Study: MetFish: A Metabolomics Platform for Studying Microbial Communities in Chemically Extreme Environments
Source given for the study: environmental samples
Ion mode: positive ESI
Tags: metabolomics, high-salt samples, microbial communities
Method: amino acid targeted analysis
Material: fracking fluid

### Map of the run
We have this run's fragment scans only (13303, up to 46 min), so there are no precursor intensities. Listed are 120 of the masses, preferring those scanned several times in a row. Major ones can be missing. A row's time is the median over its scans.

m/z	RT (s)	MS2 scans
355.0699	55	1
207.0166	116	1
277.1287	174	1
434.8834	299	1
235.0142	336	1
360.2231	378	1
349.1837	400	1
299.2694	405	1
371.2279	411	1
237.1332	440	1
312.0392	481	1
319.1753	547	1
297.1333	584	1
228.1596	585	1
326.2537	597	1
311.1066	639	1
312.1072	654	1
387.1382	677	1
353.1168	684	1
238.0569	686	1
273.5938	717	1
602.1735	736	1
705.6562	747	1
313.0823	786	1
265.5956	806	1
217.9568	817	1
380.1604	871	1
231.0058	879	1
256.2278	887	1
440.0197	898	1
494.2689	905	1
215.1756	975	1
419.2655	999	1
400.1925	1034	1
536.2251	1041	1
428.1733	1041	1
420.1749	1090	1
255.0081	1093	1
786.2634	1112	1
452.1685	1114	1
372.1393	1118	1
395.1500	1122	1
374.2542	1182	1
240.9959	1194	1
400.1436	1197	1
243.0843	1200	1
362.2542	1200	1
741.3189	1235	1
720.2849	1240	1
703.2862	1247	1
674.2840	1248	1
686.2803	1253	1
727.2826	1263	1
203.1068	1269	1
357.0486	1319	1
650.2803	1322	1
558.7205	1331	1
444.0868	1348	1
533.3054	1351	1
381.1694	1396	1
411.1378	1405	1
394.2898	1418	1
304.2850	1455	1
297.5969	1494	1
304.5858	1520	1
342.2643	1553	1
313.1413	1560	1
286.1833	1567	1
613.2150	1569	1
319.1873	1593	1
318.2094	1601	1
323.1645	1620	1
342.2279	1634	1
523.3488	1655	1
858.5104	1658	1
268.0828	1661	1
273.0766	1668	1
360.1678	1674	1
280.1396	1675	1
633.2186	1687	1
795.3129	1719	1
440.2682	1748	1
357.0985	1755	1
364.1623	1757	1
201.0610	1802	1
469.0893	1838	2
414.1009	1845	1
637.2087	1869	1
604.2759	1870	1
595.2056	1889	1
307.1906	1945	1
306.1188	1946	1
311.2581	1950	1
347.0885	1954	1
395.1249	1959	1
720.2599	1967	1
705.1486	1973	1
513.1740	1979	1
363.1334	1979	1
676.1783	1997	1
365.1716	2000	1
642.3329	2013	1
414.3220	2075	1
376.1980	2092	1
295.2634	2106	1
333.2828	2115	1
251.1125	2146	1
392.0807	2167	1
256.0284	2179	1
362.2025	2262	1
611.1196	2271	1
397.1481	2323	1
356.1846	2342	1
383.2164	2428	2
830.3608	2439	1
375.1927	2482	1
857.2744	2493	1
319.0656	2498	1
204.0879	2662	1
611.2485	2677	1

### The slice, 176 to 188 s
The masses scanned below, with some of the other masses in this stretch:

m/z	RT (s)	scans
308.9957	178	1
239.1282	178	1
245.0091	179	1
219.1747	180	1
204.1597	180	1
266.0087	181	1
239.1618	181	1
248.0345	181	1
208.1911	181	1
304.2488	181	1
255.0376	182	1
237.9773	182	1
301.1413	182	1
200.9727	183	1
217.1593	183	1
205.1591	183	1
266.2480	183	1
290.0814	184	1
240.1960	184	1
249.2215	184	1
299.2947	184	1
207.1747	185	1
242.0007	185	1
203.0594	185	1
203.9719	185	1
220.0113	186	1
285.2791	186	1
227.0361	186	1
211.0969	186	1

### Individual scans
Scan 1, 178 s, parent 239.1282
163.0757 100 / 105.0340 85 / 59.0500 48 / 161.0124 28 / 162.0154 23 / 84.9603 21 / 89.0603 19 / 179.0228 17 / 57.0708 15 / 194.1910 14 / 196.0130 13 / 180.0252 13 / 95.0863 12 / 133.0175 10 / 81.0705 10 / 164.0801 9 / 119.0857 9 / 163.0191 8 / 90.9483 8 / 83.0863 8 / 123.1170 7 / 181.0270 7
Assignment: Composition C13H19O4+; not identified further. Estimated probability 0.98. Class: Benzene and substituted derivatives.

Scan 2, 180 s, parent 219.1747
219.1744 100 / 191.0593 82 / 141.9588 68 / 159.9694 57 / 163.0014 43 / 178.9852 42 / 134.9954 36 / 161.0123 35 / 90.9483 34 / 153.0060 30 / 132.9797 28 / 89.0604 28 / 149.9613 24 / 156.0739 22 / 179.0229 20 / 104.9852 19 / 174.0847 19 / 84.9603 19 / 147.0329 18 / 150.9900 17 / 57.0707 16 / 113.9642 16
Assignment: Ion formula probably C15H23O+. This spectrum alone may not be enough to confirm it. Much of the strong signal is not assigned to this ion.

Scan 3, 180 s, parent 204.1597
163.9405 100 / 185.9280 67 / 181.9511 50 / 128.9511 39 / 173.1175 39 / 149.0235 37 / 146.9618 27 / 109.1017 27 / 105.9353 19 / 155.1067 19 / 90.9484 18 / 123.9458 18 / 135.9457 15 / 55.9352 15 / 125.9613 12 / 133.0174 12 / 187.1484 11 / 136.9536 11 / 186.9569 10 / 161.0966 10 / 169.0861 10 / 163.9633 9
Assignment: Neutral losses: CH5N to 173.1175. Likely formula C10H18O3 ([M+NH4]+, ion C10H22NO3+). Much of the strong signal is not assigned to this ion.

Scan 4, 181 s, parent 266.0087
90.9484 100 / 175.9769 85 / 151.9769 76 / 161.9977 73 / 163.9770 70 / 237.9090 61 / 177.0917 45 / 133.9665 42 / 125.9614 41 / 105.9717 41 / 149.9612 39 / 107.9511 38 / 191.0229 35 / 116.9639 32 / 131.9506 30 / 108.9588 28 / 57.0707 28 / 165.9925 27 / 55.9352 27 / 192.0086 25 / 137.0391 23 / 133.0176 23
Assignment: Reads as inorganic or metal-containing ion. Estimated probability 0.80.

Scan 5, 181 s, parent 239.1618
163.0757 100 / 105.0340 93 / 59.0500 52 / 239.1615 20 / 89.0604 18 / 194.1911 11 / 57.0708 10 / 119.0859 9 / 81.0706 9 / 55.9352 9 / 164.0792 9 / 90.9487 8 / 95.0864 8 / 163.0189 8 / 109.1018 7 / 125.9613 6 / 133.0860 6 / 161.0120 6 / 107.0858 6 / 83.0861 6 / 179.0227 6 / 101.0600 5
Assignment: Ion formula probably C12H24NaO3+. This spectrum alone may not be enough to confirm it.

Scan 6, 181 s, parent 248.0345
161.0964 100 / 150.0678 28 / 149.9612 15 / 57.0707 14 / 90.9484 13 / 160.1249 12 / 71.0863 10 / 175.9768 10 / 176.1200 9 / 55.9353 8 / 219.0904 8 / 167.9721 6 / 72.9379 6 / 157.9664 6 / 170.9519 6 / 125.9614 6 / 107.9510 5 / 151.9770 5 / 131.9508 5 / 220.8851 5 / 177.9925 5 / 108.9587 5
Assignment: By mass alone: 57.0707 C4H9+.

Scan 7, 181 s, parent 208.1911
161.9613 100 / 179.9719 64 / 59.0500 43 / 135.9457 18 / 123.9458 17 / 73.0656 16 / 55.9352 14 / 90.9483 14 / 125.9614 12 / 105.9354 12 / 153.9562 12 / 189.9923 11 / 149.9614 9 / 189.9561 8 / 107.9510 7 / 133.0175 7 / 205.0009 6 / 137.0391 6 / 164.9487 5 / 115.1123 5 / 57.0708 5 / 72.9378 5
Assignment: Fragments: 73.0656 C4H9O+, 59.0500 C3H7O+. Likely formula C10H22O3 ([M+NH4]+, ion C10H26NO3+). Much of the strong signal is not assigned to this ion.

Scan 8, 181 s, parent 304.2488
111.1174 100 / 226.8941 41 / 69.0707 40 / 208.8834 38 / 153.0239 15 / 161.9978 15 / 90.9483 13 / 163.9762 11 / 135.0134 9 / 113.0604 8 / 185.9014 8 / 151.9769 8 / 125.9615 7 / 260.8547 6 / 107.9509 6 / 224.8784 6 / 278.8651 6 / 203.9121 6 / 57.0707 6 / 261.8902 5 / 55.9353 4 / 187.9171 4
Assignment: Peaks explained: 113.0604 C6H9O2+, 111.1174 C8H15+, 69.0707 C5H9+, 57.0707 C4H9+. Likely formula C16H30O4 ([M+NH4]+, ion C16H34NO4+). Estimated probability 0.99.

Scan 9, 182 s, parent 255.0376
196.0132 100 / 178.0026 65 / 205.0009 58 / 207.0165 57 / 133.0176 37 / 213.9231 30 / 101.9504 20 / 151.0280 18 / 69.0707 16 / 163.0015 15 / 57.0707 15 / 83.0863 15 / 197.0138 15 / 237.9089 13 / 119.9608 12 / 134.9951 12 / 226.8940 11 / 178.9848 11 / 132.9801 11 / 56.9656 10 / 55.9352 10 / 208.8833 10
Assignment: Reads as metal adduct ion. Estimated probability 0.55.

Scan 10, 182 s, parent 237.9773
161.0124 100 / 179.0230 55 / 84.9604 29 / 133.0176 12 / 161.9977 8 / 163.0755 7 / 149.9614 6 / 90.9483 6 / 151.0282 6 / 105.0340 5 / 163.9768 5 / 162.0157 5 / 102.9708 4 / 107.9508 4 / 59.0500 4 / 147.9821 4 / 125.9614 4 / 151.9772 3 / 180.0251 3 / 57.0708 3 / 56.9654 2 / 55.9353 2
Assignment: Likely calcium adduct ion: CaC6H7O6Na+. Estimated probability 0.54.

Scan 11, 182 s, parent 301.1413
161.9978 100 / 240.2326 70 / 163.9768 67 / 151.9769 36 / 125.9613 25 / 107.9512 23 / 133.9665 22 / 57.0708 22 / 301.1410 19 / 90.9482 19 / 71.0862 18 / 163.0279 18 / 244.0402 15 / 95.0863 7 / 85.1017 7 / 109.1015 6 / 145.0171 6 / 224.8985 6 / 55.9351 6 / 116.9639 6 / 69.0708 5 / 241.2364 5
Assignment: Composition C16H22NaO4+; not identified further. This ion alone may not settle the call. Much of the strong signal is not assigned to this ion.

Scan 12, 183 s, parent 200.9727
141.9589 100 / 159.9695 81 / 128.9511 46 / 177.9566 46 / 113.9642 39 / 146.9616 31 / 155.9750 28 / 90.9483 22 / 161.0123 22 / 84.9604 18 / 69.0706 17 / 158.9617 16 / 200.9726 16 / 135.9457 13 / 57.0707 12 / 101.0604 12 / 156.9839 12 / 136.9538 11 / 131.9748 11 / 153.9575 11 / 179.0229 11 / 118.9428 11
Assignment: Reads as inorganic or metal-containing ion. Estimated probability 0.80.

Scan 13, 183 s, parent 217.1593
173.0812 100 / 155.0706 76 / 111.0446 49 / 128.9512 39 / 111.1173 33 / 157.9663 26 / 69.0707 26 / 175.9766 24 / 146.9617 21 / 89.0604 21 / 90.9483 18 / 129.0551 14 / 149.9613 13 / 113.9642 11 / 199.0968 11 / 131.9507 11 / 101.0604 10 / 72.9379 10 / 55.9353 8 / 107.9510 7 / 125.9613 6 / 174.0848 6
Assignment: Peaks explained: 111.1173 C8H15+, 69.0707 C5H9+. Ion formula probably C15H21O+. Much of the strong signal is not assigned to this ion.

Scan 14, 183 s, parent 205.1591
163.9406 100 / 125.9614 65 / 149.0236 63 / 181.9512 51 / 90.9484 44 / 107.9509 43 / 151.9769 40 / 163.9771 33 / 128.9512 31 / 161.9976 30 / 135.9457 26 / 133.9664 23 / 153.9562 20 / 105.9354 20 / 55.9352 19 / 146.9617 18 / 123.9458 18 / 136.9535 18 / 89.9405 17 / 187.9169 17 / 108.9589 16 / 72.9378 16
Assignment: No annotation.

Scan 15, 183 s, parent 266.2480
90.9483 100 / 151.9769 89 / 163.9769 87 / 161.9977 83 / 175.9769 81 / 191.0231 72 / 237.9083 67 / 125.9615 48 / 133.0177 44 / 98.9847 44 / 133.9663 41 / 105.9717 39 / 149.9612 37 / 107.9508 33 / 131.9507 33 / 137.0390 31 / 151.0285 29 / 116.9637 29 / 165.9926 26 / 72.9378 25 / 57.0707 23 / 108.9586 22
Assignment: By mass alone: 57.0707 C4H9+.

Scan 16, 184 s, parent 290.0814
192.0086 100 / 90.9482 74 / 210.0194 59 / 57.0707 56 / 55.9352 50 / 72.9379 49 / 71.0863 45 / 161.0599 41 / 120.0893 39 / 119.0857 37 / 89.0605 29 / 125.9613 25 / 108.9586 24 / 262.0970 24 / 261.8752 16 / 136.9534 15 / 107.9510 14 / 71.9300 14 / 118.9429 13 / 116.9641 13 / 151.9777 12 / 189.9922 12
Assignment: By mass alone: 89.0605 C4H9O2+, 71.0863 C5H11+, 57.0707 C4H9+. Possible markers: 89.0605 (polyethylene glycol unit).

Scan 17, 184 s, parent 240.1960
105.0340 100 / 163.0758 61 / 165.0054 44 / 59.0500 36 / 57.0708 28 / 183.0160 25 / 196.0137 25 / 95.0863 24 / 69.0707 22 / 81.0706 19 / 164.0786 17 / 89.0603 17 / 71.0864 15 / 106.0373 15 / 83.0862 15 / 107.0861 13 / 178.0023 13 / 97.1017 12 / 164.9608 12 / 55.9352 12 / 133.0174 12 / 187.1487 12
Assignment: Assigned ions: 105.0340 C7H5O+, 95.0863 C7H11+, 59.0500 C3H7O+, 57.0708 C4H9+. Likely formula C14H22O2 ([M+NH4]+, ion C14H26NO2+). Estimated probability 0.94.

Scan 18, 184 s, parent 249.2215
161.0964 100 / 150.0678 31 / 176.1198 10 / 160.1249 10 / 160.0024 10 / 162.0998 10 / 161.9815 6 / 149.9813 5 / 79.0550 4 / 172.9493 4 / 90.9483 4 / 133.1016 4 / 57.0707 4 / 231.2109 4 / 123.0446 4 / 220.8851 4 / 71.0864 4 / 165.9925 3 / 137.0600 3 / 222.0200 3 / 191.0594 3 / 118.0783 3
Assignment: Ion formula probably C17H29O+. This spectrum alone may not be enough to confirm it. Much of the strong signal is not assigned to this ion.

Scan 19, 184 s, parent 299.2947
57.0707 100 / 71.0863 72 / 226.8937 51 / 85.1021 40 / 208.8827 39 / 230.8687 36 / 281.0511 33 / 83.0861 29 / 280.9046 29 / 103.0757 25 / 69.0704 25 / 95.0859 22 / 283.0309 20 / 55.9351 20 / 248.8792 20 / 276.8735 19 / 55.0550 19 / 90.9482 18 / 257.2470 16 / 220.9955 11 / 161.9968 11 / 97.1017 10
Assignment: Likely formula C19H38O2 ([M+H]+, ion C19H39O2+). Estimated probability 0.97.

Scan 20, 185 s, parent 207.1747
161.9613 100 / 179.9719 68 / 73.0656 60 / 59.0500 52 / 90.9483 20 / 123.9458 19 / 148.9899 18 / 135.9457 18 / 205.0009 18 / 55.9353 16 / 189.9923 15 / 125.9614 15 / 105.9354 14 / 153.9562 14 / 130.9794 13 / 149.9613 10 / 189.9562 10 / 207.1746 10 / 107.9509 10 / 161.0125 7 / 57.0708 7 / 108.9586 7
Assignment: Likely formula C14H22O ([M+H]+, ion C14H23O+). Much of the strong signal is not assigned to this ion.

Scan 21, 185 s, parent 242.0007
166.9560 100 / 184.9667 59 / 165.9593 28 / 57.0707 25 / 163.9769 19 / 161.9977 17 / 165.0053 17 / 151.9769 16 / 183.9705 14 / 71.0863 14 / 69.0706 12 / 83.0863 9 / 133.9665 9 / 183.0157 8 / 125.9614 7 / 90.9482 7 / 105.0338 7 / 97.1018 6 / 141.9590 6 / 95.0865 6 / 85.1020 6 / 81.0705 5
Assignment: No annotation.

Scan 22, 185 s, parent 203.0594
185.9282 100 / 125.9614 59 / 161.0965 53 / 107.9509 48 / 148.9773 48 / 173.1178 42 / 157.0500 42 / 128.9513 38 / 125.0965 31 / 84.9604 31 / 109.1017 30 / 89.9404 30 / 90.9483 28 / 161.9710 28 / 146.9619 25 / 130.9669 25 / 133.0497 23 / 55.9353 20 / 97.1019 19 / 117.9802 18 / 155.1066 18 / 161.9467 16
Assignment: Unassigned.

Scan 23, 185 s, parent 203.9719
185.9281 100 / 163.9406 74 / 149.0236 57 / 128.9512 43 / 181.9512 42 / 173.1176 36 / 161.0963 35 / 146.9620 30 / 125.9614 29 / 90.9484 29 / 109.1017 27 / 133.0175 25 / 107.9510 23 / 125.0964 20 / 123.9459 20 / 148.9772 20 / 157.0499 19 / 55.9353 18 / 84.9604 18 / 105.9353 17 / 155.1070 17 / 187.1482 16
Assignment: Likely iron adduct ion: FeC5H8O5+. Estimated probability 0.92.

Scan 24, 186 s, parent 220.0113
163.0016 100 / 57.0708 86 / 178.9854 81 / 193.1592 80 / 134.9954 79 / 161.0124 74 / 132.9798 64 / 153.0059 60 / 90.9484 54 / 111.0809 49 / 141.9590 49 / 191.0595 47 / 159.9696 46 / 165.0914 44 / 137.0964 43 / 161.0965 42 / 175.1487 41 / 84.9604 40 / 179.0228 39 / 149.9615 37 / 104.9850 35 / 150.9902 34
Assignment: Unknown.

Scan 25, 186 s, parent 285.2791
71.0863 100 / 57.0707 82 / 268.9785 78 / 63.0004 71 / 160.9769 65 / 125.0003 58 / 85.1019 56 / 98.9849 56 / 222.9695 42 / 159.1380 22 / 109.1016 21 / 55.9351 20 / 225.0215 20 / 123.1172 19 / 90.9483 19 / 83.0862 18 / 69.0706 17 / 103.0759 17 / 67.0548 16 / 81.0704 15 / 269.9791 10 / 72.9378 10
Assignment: Likely formula C18H36O2 ([M+H]+, ion C18H37O2+).

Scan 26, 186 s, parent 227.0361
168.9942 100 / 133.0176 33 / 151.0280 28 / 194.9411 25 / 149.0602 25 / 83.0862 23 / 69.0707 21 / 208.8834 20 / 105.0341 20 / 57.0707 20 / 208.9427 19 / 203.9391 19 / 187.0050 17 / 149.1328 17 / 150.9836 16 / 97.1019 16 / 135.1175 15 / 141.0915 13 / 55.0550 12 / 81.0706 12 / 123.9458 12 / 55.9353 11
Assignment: By mass alone: 81.0706 C6H9+, 69.0707 C5H9+, 57.0707 C4H9+, 55.0550 C4H7+.

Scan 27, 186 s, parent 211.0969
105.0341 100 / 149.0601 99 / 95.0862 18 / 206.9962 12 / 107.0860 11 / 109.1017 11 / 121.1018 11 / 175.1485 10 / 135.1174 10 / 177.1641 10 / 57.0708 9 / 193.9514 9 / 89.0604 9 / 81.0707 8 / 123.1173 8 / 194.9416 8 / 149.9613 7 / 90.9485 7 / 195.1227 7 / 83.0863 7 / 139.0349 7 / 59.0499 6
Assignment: Likely formula C11H14O4 ([M+H]+, ion C11H15O4+). Estimated probability 0.75.
Structure candidates for C11H14O4 [M+H]+, most likely first: 2-(2-Hydroxyethoxy)ethyl benzoate, O=C(OCCOCCO)c1ccccc1, p=0.37 | 2-(methoxymethoxy)ethyl benzoate, COCOCCOC(=O)c1ccccc1, p=0.06 | other, p=0.57

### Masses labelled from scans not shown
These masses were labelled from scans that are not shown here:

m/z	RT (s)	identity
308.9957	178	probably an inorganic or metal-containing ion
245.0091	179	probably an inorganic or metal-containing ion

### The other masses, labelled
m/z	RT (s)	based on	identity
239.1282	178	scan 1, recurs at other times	C13H19O4+ (perhaps background, or a peak's tail)
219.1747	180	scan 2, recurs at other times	tentatively C15H23O+ (the spectrum may be mixed) (perhaps background, or a peak's tail)
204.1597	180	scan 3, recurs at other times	probably C10H18O3 [M+NH4]+ (the spectrum may be mixed) (perhaps background, or a peak's tail)
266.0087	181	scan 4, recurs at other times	probably an inorganic or metal-containing ion (perhaps background, or a peak's tail)
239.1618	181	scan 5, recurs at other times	tentatively C12H24NaO3+ (perhaps background, or a peak's tail)
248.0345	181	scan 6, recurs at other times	unknown (perhaps background, or a peak's tail)
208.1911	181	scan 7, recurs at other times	probably C10H22O3 [M+NH4]+ (the spectrum may be mixed) (perhaps background, or a peak's tail)
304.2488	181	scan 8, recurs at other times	probably C16H30O4 [M+NH4]+ (perhaps background, or a peak's tail)
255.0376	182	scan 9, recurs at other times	probably a metal adduct ion (perhaps background, or a peak's tail)
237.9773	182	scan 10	probably a calcium adduct ion
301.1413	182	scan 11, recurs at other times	probably C16H22NaO4+ (the spectrum may be mixed) (perhaps background, or a peak's tail)
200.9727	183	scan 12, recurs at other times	probably an inorganic or metal-containing ion (perhaps background, or a peak's tail)
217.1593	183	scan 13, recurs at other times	tentatively C15H21O+ (the spectrum may be mixed) (perhaps background, or a peak's tail)
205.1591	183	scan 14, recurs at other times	unknown (perhaps background, or a peak's tail)
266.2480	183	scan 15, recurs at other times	unknown (perhaps background, or a peak's tail)
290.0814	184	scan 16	unknown
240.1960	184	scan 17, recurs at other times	probably C14H22O2 [M+NH4]+ (perhaps background, or a peak's tail)
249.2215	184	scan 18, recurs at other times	tentatively C17H29O+ (the spectrum may be mixed) (perhaps background, or a peak's tail)
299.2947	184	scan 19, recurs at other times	probably C19H38O2 [M+H]+ (perhaps background, or a peak's tail)
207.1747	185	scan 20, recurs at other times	probably C14H22O [M+H]+ (the spectrum may be mixed) (perhaps background, or a peak's tail)
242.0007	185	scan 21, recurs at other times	unknown (perhaps background, or a peak's tail)
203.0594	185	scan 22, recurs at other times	unknown (perhaps background, or a peak's tail)
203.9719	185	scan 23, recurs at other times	probably an iron adduct ion (perhaps background, or a peak's tail)
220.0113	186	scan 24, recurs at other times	unknown (perhaps background, or a peak's tail)
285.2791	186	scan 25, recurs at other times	probably C18H36O2 [M+H]+ (perhaps background, or a peak's tail)
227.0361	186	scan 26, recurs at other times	unknown (perhaps background, or a peak's tail)
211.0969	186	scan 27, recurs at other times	probably C11H14O4 [M+H]+ (perhaps background, or a peak's tail)